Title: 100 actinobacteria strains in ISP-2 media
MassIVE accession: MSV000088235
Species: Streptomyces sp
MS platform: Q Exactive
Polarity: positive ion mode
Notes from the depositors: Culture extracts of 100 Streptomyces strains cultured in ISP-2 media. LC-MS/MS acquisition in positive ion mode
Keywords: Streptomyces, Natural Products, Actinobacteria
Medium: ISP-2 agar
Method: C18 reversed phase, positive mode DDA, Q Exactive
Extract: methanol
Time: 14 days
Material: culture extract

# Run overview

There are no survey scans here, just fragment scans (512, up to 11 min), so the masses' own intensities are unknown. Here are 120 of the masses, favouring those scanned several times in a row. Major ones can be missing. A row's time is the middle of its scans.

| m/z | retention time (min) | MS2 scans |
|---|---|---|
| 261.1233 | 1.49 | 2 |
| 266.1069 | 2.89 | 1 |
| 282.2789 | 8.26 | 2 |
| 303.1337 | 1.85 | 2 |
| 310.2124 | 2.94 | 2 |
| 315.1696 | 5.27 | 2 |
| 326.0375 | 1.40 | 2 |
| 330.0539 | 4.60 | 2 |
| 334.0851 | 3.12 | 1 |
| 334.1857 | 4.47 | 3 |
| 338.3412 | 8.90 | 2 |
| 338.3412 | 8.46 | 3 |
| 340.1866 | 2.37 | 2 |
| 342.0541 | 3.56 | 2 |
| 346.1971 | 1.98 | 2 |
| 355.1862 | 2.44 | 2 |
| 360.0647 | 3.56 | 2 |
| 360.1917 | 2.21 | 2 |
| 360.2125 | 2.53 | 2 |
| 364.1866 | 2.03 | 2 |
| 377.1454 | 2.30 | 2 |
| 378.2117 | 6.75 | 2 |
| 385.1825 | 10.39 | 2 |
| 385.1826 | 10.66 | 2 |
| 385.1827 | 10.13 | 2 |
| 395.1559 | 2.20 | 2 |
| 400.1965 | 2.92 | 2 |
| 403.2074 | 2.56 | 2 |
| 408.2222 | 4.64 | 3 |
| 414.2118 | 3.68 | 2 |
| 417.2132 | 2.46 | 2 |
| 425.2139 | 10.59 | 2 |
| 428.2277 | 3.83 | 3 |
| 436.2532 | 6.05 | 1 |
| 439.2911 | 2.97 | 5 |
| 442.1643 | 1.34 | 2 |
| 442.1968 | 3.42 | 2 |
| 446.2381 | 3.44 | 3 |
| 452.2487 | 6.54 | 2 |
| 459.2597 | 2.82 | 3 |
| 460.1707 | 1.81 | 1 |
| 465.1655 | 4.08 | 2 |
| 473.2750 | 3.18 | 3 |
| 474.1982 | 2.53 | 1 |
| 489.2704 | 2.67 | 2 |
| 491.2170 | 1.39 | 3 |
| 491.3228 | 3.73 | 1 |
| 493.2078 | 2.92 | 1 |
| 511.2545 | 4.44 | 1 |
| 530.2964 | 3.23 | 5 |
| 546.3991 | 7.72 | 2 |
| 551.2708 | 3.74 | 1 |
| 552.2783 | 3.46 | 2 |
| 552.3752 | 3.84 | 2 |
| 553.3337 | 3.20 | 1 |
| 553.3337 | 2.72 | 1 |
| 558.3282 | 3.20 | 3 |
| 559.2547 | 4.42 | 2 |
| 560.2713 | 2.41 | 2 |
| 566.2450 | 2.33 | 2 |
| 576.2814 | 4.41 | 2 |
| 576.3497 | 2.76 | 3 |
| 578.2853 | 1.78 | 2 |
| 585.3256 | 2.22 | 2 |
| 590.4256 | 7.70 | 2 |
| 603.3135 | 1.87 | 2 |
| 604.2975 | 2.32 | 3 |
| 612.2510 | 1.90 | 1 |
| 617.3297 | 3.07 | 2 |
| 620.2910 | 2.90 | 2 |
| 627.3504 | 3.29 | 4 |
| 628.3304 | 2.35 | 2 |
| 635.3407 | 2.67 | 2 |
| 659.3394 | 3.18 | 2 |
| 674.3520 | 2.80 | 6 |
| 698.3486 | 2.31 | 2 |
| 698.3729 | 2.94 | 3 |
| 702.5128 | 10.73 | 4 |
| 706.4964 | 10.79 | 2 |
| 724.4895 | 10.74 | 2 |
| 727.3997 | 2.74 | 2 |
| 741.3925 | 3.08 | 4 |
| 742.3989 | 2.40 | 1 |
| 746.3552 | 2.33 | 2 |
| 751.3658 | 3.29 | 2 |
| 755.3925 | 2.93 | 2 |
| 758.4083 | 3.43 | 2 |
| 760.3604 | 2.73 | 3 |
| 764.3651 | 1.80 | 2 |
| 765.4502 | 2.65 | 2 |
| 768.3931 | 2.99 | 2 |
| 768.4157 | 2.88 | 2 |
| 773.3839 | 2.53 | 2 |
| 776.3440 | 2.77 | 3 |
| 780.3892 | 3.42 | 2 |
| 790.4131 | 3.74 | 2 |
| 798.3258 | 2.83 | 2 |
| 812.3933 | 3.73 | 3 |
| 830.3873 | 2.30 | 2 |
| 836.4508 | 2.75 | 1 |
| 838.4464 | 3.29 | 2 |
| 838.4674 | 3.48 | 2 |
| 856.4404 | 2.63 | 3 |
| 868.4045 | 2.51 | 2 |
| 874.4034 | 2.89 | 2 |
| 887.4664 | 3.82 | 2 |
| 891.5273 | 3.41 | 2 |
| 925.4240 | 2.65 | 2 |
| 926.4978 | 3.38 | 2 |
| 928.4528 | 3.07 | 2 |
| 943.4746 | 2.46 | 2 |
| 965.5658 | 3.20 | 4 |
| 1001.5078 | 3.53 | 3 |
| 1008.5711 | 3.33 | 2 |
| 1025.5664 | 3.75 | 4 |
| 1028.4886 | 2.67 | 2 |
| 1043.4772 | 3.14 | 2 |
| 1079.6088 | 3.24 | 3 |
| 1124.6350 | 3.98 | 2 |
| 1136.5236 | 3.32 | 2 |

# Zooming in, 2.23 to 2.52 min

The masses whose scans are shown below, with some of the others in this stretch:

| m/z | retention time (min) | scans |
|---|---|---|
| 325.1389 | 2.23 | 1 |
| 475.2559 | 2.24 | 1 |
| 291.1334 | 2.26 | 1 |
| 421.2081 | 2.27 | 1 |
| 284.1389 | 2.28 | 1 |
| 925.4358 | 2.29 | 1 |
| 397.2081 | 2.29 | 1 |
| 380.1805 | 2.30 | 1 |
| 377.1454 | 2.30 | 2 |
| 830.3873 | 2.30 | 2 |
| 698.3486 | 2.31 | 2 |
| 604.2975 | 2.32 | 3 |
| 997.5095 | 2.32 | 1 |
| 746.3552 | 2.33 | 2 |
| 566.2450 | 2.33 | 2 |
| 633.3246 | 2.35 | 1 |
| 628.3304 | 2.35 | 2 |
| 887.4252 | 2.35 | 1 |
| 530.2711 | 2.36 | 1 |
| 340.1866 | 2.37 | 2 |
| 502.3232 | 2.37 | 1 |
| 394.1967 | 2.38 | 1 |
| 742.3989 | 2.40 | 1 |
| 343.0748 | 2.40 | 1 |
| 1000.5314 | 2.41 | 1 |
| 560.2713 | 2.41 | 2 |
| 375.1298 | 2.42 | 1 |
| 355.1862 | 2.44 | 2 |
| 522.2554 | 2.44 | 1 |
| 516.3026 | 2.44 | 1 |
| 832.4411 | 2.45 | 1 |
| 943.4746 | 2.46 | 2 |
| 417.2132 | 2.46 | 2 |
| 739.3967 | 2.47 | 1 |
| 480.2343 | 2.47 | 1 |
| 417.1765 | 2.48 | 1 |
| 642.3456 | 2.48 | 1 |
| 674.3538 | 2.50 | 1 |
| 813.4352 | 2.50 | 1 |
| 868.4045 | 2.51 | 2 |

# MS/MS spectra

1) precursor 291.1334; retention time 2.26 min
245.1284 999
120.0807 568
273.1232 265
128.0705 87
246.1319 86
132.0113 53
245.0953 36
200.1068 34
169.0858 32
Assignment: Ion formula C15H19N2O4+; adduct and structure open. Likely class: Carboxylic acids and derivatives.
Assigned peaks:
- 120.0807 C8H10N+
- 128.0705 C6H10NO2+
- 245.1284 C14H17N2O2+
- 273.1232 C15H17N2O3+

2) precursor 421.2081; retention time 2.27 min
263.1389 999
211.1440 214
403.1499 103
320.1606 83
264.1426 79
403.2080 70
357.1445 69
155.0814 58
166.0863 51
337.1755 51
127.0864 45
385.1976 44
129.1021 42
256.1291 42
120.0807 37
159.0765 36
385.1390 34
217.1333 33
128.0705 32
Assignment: Tentative composition C20H29N4O6+.
Assigned peaks:
- 127.0864 C6H11N2O+
- 129.1021 C6H13N2O+
- 155.0814 C7H11N2O2+
- 166.0863 C9H12NO2+
- 211.1440 C11H19N2O2+
- 256.1291 C11H18N3O4+
- 263.1389 C14H19N2O3+
- 320.1606 C16H22N3O4+
- 337.1755 C17H25N2O5+
- 357.1445 C19H21N2O5+
Ranked candidates for C20H28N4O6 [M+H]+:
- CC(O)C(N)C(=O)NCC(=O)N1CCCC1C(=O)NC(Cc1ccccc1)C(=O)O (in silico) (5%)
- CC(O)C(NC(=O)CN)C(=O)N1CCCC1C(=O)NC(Cc1ccccc1)C(=O)O (in silico) (4%)
- CC(NC(=O)C(N)CO)C(=O)N1CCCC1C(=O)NC(Cc1ccccc1)C(=O)O (in silico) (3%)
- not listed (88%)

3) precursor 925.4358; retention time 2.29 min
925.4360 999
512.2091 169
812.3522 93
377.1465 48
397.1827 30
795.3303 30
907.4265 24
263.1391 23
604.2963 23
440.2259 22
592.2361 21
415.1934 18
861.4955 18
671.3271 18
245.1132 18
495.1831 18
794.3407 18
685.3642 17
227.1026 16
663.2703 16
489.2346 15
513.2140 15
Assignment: Neutral losses: H2O to 907.4265.

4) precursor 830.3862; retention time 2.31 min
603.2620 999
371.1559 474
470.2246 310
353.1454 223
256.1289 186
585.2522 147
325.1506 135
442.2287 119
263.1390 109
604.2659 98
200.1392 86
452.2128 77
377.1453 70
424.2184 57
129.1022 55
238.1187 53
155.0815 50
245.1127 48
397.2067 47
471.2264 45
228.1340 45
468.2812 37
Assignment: Tentative composition C34H56N9O15+.
Assigned peaks:
- 129.1022 C6H13N2O+
- 155.0815 C7H11N2O2+
- 200.1392 C9H18N3O2+
- 228.1340 C10H18N3O3+
- 238.1187 C11H16N3O3+
- 245.1127 C10H17N2O5+
- 256.1289 C11H18N3O4+
- 263.1390 C14H19N2O3+

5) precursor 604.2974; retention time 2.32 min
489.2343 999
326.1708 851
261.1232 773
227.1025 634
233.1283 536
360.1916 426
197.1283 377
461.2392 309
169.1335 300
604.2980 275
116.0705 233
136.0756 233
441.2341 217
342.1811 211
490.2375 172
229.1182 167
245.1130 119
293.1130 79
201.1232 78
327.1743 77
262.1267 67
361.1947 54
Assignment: Likely beta-casochemotide-1, CC(C)C(NC(=O)C1CCCN1C(=O)C(N)Cc1ccc(O)cc1)C(=O)NC(CCC(=O)O)C(=O)N1CCCC1C(=O)O or a close isomer (C29H41N5O9, [M+H]+). Likely class: Polypeptides.
Assigned peaks:
- 116.0705 C5H10NO2+
- 136.0756 C8H10NO+
- 169.1335 C9H17N2O+
- 197.1283 C10H17N2O2+
- 201.1232 C9H17N2O3+
- 227.1025 C10H15N2O4+
- 229.1182 C10H17N2O4+
- 233.1283 C13H17N2O2+
- 245.1130 C10H17N2O5+
- 261.1232 C14H17N2O3+
- 293.1130 C14H17N2O5+
- 326.1708 C15H24N3O5+
- 342.1811 C19H24N3O3+
- 360.1916 C19H26N3O4+
- 441.2341 C20H33N4O7+
- 461.2392 C23H33N4O6+
- 489.2343 C24H33N4O7+
- 604.2980 precursor

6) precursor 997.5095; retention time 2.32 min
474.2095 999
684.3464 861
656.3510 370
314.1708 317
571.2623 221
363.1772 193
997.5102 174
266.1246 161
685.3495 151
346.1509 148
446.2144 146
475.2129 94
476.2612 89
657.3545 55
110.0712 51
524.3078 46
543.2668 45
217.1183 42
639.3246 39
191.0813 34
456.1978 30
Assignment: Ion C46H69N12O13+, likely [M+H]+ of C46H68N12O13; structure open.
Assigned peaks:
- 110.0712 C5H8N3+
- 217.1183 C9H17N2O4+
- 997.5102 precursor
Ranked candidates for C46H68N12O13 [M+H]+:
- CC(C)CC(NC(=O)C1CCCN1C(=O)C(CCC(N)=O)NC(=O)C(Cc1cnc[nH]1)NC(=O)C1CCCN1C(=O)C1CCC(=O)N1)C(=O)N1CCCC1C(=O)N1CCCC1C(=O)NC(C(=O)O)C(C)O (in silico) (8%)
- CCC(C)C(NC(=O)C1CCCN1C(=O)C(CCC(N)=O)NC(=O)C(Cc1cnc[nH]1)NC(=O)C1CCCN1C(=O)C1CCC(=O)N1)C(=O)N1CCCC1C(=O)N1CCCC1C(=O)NC(C(=O)O)C(C)O (in silico) (3%)
- not listed (89%)

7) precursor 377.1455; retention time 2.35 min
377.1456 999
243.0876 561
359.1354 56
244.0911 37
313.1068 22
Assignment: Likely Riboflavin, Cc1cc2nc3c(=O)[nH]c(=O)nc-3n(CC(O)C(O)C(O)CO)c2cc1C (C17H20N4O6, [M+H]+). Likely class: Pteridines and derivatives.
Assigned peaks:
- 359.1354 C17H19N4O5+
- 377.1456 precursor
Ranked candidates for C17H20N4O6 [M+H]+:
- Riboflavin, Cc1cc2nc3c(=O)[nH]c(=O)nc-3n(CC(O)C(O)C(O)CO)c2cc1C (89%)
- not listed (11%)

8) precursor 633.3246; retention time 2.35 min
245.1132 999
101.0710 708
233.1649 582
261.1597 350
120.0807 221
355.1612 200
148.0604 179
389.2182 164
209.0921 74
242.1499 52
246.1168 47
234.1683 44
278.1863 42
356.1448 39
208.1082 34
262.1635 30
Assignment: Ion C30H45N6O9+, likely [M+H]+ of C30H44N6O9; structure open. Likely class: Polypeptides.
Assigned peaks:
- 101.0710 C4H9N2O+
- 120.0807 C8H10N+
- 148.0604 C5H10NO4+
- 209.0921 C10H13N2O3+
- 233.1649 C14H21N2O+
- 242.1499 C11H20N3O3+
- 261.1597 C15H21N2O2+
- 278.1863 C15H24N3O2+
- 355.1612 C15H23N4O6+
Ranked candidates for C30H44N6O9 [M+H]+:
- CC(C)CC(NC(=O)C(N)Cc1ccccc1)C(=O)NC(CCC(N)=O)C(=O)N1CCCC1C(=O)NC(CCC(=O)O)C(=O)O (in silico) (10%)
- CCC(C)C(NC(=O)C(N)Cc1ccccc1)C(=O)NC(CCC(N)=O)C(=O)N1CCCC1C(=O)NC(CCC(=O)O)C(=O)O (in silico) (3%)
- not listed (87%)

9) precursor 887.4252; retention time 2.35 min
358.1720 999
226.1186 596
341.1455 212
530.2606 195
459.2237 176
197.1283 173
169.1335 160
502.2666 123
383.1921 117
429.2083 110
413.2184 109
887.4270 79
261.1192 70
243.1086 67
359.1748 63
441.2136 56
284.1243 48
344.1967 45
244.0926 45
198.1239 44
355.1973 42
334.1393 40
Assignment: Tentative composition C40H59N10O13+.
Assigned peaks:
- 169.1335 C9H17N2O+
- 197.1283 C10H17N2O2+
- 198.1239 C9H16N3O2+
- 226.1186 C10H16N3O3+
- 244.0926 C9H14N3O5+
- 261.1192 C9H17N4O5+
- 344.1967 C19H26N3O3+
- 887.4270 precursor

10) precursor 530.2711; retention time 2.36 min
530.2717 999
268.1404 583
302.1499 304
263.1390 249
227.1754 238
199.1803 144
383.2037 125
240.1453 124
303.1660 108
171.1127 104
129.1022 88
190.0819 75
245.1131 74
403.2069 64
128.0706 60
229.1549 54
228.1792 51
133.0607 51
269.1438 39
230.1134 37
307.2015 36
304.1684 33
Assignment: Ion C25H36N7O6+, likely [M+H]+ of C25H35N7O6; structure open.
Assigned peaks:
- 128.0706 C6H10NO2+
- 129.1022 C6H13N2O+
- 133.0607 C4H9N2O3+
- 171.1127 C8H15N2O2+
- 190.0819 C6H12N3O4+
- 199.1803 C11H23N2O+
- 227.1754 C12H23N2O2+
- 229.1549 C11H21N2O3+
- 230.1134 C9H16N3O4+
- 245.1131 C10H17N2O5+
- 263.1390 C14H19N2O3+
- 268.1404 C11H18N5O3+
- 302.1499 C16H20N3O3+
- 303.1660 C12H23N4O5+
- 307.2015 C17H27N2O3+
- 383.2037 C16H27N6O5+
- 403.2069 C19H27N6O4+
- 530.2717 precursor
Ranked candidates for C25H35N7O6 [M+H]+:
- N=C(N)NCCCC(NC(=O)C1CCC(=O)N1)C(=O)N1CCCC1C(=O)NC(Cc1ccccc1)C(=O)O (in silico) (18%)
- not listed (82%)

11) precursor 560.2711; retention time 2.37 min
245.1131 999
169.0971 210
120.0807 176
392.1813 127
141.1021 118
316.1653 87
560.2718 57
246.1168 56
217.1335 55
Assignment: Likely CC(N)C(=O)N1CCCC1C(=O)NC(Cc1ccccc1)C(=O)N1CCCC1C(=O)NC(CCC(=O)O)C(=O)O or a close isomer (C27H37N5O8, [M+H]+). Likely class: Polypeptides.
Assigned peaks:
- 120.0807 C8H10N+
- 141.1021 C7H13N2O+
- 169.0971 C8H13N2O2+
- 217.1335 C13H17N2O+
- 245.1131 C10H17N2O5+
- 316.1653 C17H22N3O3+
- 392.1813 C19H26N3O6+
- 560.2718 precursor

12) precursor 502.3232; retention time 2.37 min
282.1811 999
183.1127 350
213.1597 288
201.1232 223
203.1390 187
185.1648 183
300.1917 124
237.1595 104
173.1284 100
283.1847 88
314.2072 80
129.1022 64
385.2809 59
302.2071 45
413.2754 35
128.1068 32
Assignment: Tentative composition C23H44N5O7+.
Assigned peaks:
- 129.1022 C6H13N2O+
- 173.1284 C8H17N2O2+
- 183.1127 C9H15N2O2+
- 185.1648 C10H21N2O+
- 201.1232 C9H17N2O3+
- 203.1390 C9H19N2O3+
- 213.1597 C11H21N2O2+
- 237.1595 C13H21N2O2+
- 282.1811 C14H24N3O3+
- 300.1917 C14H26N3O4+
- 302.2071 C14H28N3O4+
- 314.2072 C15H28N3O4+
- 385.2809 C19H37N4O4+
Ranked candidates for C23H43N5O7 [M+H]+:
- CCC(C)C(NC(=O)C(CO)NC(=O)C(NC(=O)C(N)C(C)C)C(C)CC)C(=O)NC(C)C(=O)O (in silico) (10%)
- CNC(C(=O)NC(CC(N)=O)C(=O)NC(CC(C)C)C(O)CC(C)C(=O)NC(C)C(=O)O)C(C)C (5%)
- not listed (85%)

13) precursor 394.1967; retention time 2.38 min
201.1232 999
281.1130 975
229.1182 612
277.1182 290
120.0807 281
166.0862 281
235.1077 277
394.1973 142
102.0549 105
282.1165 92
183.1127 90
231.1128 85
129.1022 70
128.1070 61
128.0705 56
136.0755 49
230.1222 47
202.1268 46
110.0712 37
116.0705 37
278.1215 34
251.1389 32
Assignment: Likely Glu-Val-Phe, CC(C)C(NC(=O)C(N)CCC(=O)O)C(=O)NC(Cc1ccccc1)C(=O)O or a close isomer (C19H27N3O6, [M+H]+).
Assigned peaks:
- 102.0549 C4H8NO2+
- 120.0807 C8H10N+
- 128.0705 C6H10NO2+
- 128.1070 C7H14NO+
- 129.1022 C6H13N2O+
- 136.0755 C8H10NO+
- 166.0862 C9H12NO2+
- 183.1127 C9H15N2O2+
- 201.1232 C9H17N2O3+
- 229.1182 C10H17N2O4+
- 231.1128 C13H15N2O2+
- 235.1077 C12H15N2O3+
- 277.1182 C14H17N2O4+
- 281.1130 C13H17N2O5+
- 394.1973 precursor

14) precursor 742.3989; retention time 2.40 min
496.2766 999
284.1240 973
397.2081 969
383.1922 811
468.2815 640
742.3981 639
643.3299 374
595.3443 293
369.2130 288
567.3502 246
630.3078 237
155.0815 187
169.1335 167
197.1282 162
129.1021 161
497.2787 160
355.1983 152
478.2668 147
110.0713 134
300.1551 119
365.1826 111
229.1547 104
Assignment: Tentatively CCC(C)C(NC(=O)C(CCC(=O)O)NC(=O)CNC(=O)C1CCCN1C(=O)C(N)C(C)C)C(=O)NC(C(=O)NC(CCC(=O)O)C(=O)O)C(C)C or a related isomer (C33H55N7O12, [M+H]+).
Assigned peaks:
- 110.0713 C5H8N3+
- 129.1021 C6H13N2O+
- 155.0815 C7H11N2O2+
- 169.1335 C9H17N2O+
- 197.1282 C10H17N2O2+
- 229.1547 C11H21N2O3+
- 355.1983 C16H27N4O5+
- 630.3078 C26H44N7O11+
- 643.3299 C28H47N6O11+
- 742.3981 precursor

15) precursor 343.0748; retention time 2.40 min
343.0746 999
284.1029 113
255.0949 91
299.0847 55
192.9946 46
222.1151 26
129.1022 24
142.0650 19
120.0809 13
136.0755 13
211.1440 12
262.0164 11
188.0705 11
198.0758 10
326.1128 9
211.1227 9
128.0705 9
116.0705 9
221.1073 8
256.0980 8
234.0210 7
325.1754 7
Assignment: Neutral losses: CO2 to 299.0847. Small ions: 142.0650 C10H8N+, 120.0809 C8H10N+, 116.0705 C5H10NO2+.

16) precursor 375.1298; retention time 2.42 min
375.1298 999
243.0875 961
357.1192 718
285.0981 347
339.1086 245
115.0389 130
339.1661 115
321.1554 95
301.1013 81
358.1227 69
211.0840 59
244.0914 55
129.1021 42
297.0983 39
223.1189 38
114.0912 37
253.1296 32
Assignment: Tentative composition C17H19N4O6+.
Assigned peaks:
- 115.0389 C5H7O3+
- 129.1021 C6H13N2O+
- 243.0875 C12H11N4O2+
- 285.0981 C14H13N4O3+
- 297.0983 C15H13N4O3+
- 339.1086 C17H15N4O4+
- 357.1192 C17H17N4O5+
- 375.1298 precursor
Ranked candidates for C17H18N4O6 [M+H]+:
- Vitamin B2 aldehyde, Cc1cc2nc3c(=O)[nH]c(=O)nc-3n(CC(O)C(O)C(O)C=O)c2cc1C (33%)
- Cc1cc2nc3c(=O)[nH]c(=O)nc-3n(CC3OC(O)C(O)C3O)c2cc1C (13%)
- not listed (54%)

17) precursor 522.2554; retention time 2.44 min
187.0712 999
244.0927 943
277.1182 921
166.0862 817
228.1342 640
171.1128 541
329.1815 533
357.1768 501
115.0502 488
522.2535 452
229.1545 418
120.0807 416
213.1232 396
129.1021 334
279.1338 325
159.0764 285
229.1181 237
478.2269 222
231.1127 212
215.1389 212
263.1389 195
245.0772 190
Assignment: Small ions: 159.0764 C6H11N2O3+, 120.0807 C8H10N+, 115.0502 C4H7N2O2+.

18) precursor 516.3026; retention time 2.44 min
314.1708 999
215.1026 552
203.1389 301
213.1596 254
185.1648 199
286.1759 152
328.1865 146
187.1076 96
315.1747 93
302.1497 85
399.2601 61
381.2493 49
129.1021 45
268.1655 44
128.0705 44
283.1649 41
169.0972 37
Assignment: Ion C23H42N5O8+, likely [M+H]+ of C23H41N5O8; structure open. Likely class: Carboxylic acids and derivatives.
Assigned peaks:
- 128.0705 C6H10NO2+
- 129.1021 C6H13N2O+
- 185.1648 C10H21N2O+
- 187.1076 C8H15N2O3+
- 203.1389 C9H19N2O3+
- 213.1596 C11H21N2O2+
- 215.1026 C9H15N2O4+
- 268.1655 C13H22N3O3+
- 283.1649 C14H23N2O4+
- 286.1759 C13H24N3O4+
- 314.1708 C14H24N3O5+
- 328.1865 C15H26N3O5+
- 399.2601 C19H35N4O5+

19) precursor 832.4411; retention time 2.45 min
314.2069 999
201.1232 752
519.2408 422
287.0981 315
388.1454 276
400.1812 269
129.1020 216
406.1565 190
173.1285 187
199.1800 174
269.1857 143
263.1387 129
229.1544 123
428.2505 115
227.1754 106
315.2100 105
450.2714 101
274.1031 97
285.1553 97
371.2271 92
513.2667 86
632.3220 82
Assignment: Unassigned.

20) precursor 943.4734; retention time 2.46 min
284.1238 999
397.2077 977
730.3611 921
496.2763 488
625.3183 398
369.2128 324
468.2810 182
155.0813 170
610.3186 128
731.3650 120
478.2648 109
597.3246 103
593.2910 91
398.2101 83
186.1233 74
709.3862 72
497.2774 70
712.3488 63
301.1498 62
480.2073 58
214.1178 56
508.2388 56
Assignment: Tentative composition C40H67N10O16+.
Assigned peaks:
- 155.0813 C7H11N2O2+
- 186.1233 C8H16N3O2+
- 214.1178 C9H16N3O3+
- 284.1238 C12H18N3O5+

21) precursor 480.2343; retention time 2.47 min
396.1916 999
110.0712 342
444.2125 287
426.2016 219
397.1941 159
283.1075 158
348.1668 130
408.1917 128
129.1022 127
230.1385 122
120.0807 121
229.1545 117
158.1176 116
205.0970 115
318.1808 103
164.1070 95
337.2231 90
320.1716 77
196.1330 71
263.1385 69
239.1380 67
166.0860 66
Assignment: Neutral losses: 2 H2O to 444.2125, 3 H2O to 426.2016, C6H10O5 to 318.1808. Small ions: 158.1176 C8H16NO2+, 120.0807 C8H10N+, 110.0712 C5H8N3+.

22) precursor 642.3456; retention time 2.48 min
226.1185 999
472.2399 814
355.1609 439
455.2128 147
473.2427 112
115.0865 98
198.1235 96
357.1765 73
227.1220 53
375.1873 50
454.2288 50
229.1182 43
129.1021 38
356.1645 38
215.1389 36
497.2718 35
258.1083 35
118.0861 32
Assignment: Ion C28H48N7O10+, likely [M+H]+ of C28H47N7O10; structure open.
Assigned peaks:
- 115.0865 C5H11N2O+
- 198.1235 C9H16N3O2+
- 226.1185 C10H16N3O3+
- 229.1182 C10H17N2O4+
- 375.1873 C15H27N4O7+
- 454.2288 C20H32N5O7+
- 455.2128 C20H31N4O8+
- 472.2399 C20H34N5O8+
Ranked candidates for C28H47N7O10 [M+H]+:
- CCC(C)C(NC(=O)CN)C(=O)N1CCCC1C(=O)NC(CCC(N)=O)C(=O)NC(CCC(=O)O)C(=O)NC(C(=O)O)C(C)C (in silico) (10%)
- not listed (90%)

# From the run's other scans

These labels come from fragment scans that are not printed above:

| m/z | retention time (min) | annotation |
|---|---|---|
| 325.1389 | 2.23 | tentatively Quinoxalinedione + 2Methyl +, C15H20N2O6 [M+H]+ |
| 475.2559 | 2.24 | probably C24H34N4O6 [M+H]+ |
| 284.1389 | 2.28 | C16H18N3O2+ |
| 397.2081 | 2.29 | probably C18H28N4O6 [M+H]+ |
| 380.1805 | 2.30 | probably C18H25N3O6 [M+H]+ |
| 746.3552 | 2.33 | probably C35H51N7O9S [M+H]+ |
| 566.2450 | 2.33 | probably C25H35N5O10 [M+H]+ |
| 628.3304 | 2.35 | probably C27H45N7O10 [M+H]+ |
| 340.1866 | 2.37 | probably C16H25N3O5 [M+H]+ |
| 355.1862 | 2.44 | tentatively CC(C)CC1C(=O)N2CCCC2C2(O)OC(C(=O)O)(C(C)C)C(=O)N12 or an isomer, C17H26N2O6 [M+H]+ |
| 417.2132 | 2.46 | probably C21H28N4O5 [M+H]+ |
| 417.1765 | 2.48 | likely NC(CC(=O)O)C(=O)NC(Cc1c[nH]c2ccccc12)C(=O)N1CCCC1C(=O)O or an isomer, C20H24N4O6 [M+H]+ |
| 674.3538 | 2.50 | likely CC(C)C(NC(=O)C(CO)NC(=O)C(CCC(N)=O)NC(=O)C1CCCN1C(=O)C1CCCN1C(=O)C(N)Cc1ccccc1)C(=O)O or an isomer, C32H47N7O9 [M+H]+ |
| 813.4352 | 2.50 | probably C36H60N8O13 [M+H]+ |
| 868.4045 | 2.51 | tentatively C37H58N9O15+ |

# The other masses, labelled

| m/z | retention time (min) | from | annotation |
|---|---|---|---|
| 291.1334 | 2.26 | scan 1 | C15H19N2O4+ |
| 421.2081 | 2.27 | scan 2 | tentatively C20H29N4O6+ |
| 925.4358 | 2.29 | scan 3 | not assigned |
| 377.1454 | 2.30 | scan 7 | likely Riboflavin, C17H20N4O6 [M+H]+ |
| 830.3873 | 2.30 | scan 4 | tentatively C34H56N9O15+ |
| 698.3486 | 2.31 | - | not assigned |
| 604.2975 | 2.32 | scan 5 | likely beta-casochemotide-1 or an isomer, C29H41N5O9 [M+H]+ |
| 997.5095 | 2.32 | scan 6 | probably C46H68N12O13 [M+H]+ |
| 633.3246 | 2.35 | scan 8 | probably C30H44N6O9 [M+H]+ |
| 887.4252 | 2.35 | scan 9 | tentatively C40H59N10O13+ |
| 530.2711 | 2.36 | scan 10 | probably C25H35N7O6 [M+H]+ |
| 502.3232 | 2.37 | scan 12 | tentatively C23H44N5O7+ |
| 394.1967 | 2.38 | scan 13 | likely Glu-Val-Phe or an isomer, C19H27N3O6 [M+H]+ |
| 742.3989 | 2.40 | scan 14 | tentatively CCC(C)C(NC(=O)C(CCC(=O)O)NC(=O)CNC(=O)C1CCCN1C(=O)C(N)C(C)C)C(=O)NC(C(=O)NC(CCC(=O)O)C(=O)O)C(C)C or an isomer, C33H55N7O12 [M+H]+ |
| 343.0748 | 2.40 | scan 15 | not assigned |
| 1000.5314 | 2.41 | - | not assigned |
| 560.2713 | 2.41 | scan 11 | likely CC(N)C(=O)N1CCCC1C(=O)NC(Cc1ccccc1)C(=O)N1CCCC1C(=O)NC(CCC(=O)O)C(=O)O or an isomer, C27H37N5O8 [M+H]+ |
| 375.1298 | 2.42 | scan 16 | tentatively C17H19N4O6+ |
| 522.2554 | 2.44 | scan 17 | not assigned |
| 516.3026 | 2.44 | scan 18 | probably C23H41N5O8 [M+H]+ |
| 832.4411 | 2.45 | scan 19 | not assigned |
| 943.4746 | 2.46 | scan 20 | tentatively C40H67N10O16+ |
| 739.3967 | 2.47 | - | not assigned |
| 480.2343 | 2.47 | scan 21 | not assigned |
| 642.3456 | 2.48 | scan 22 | probably C28H47N7O10 [M+H]+ |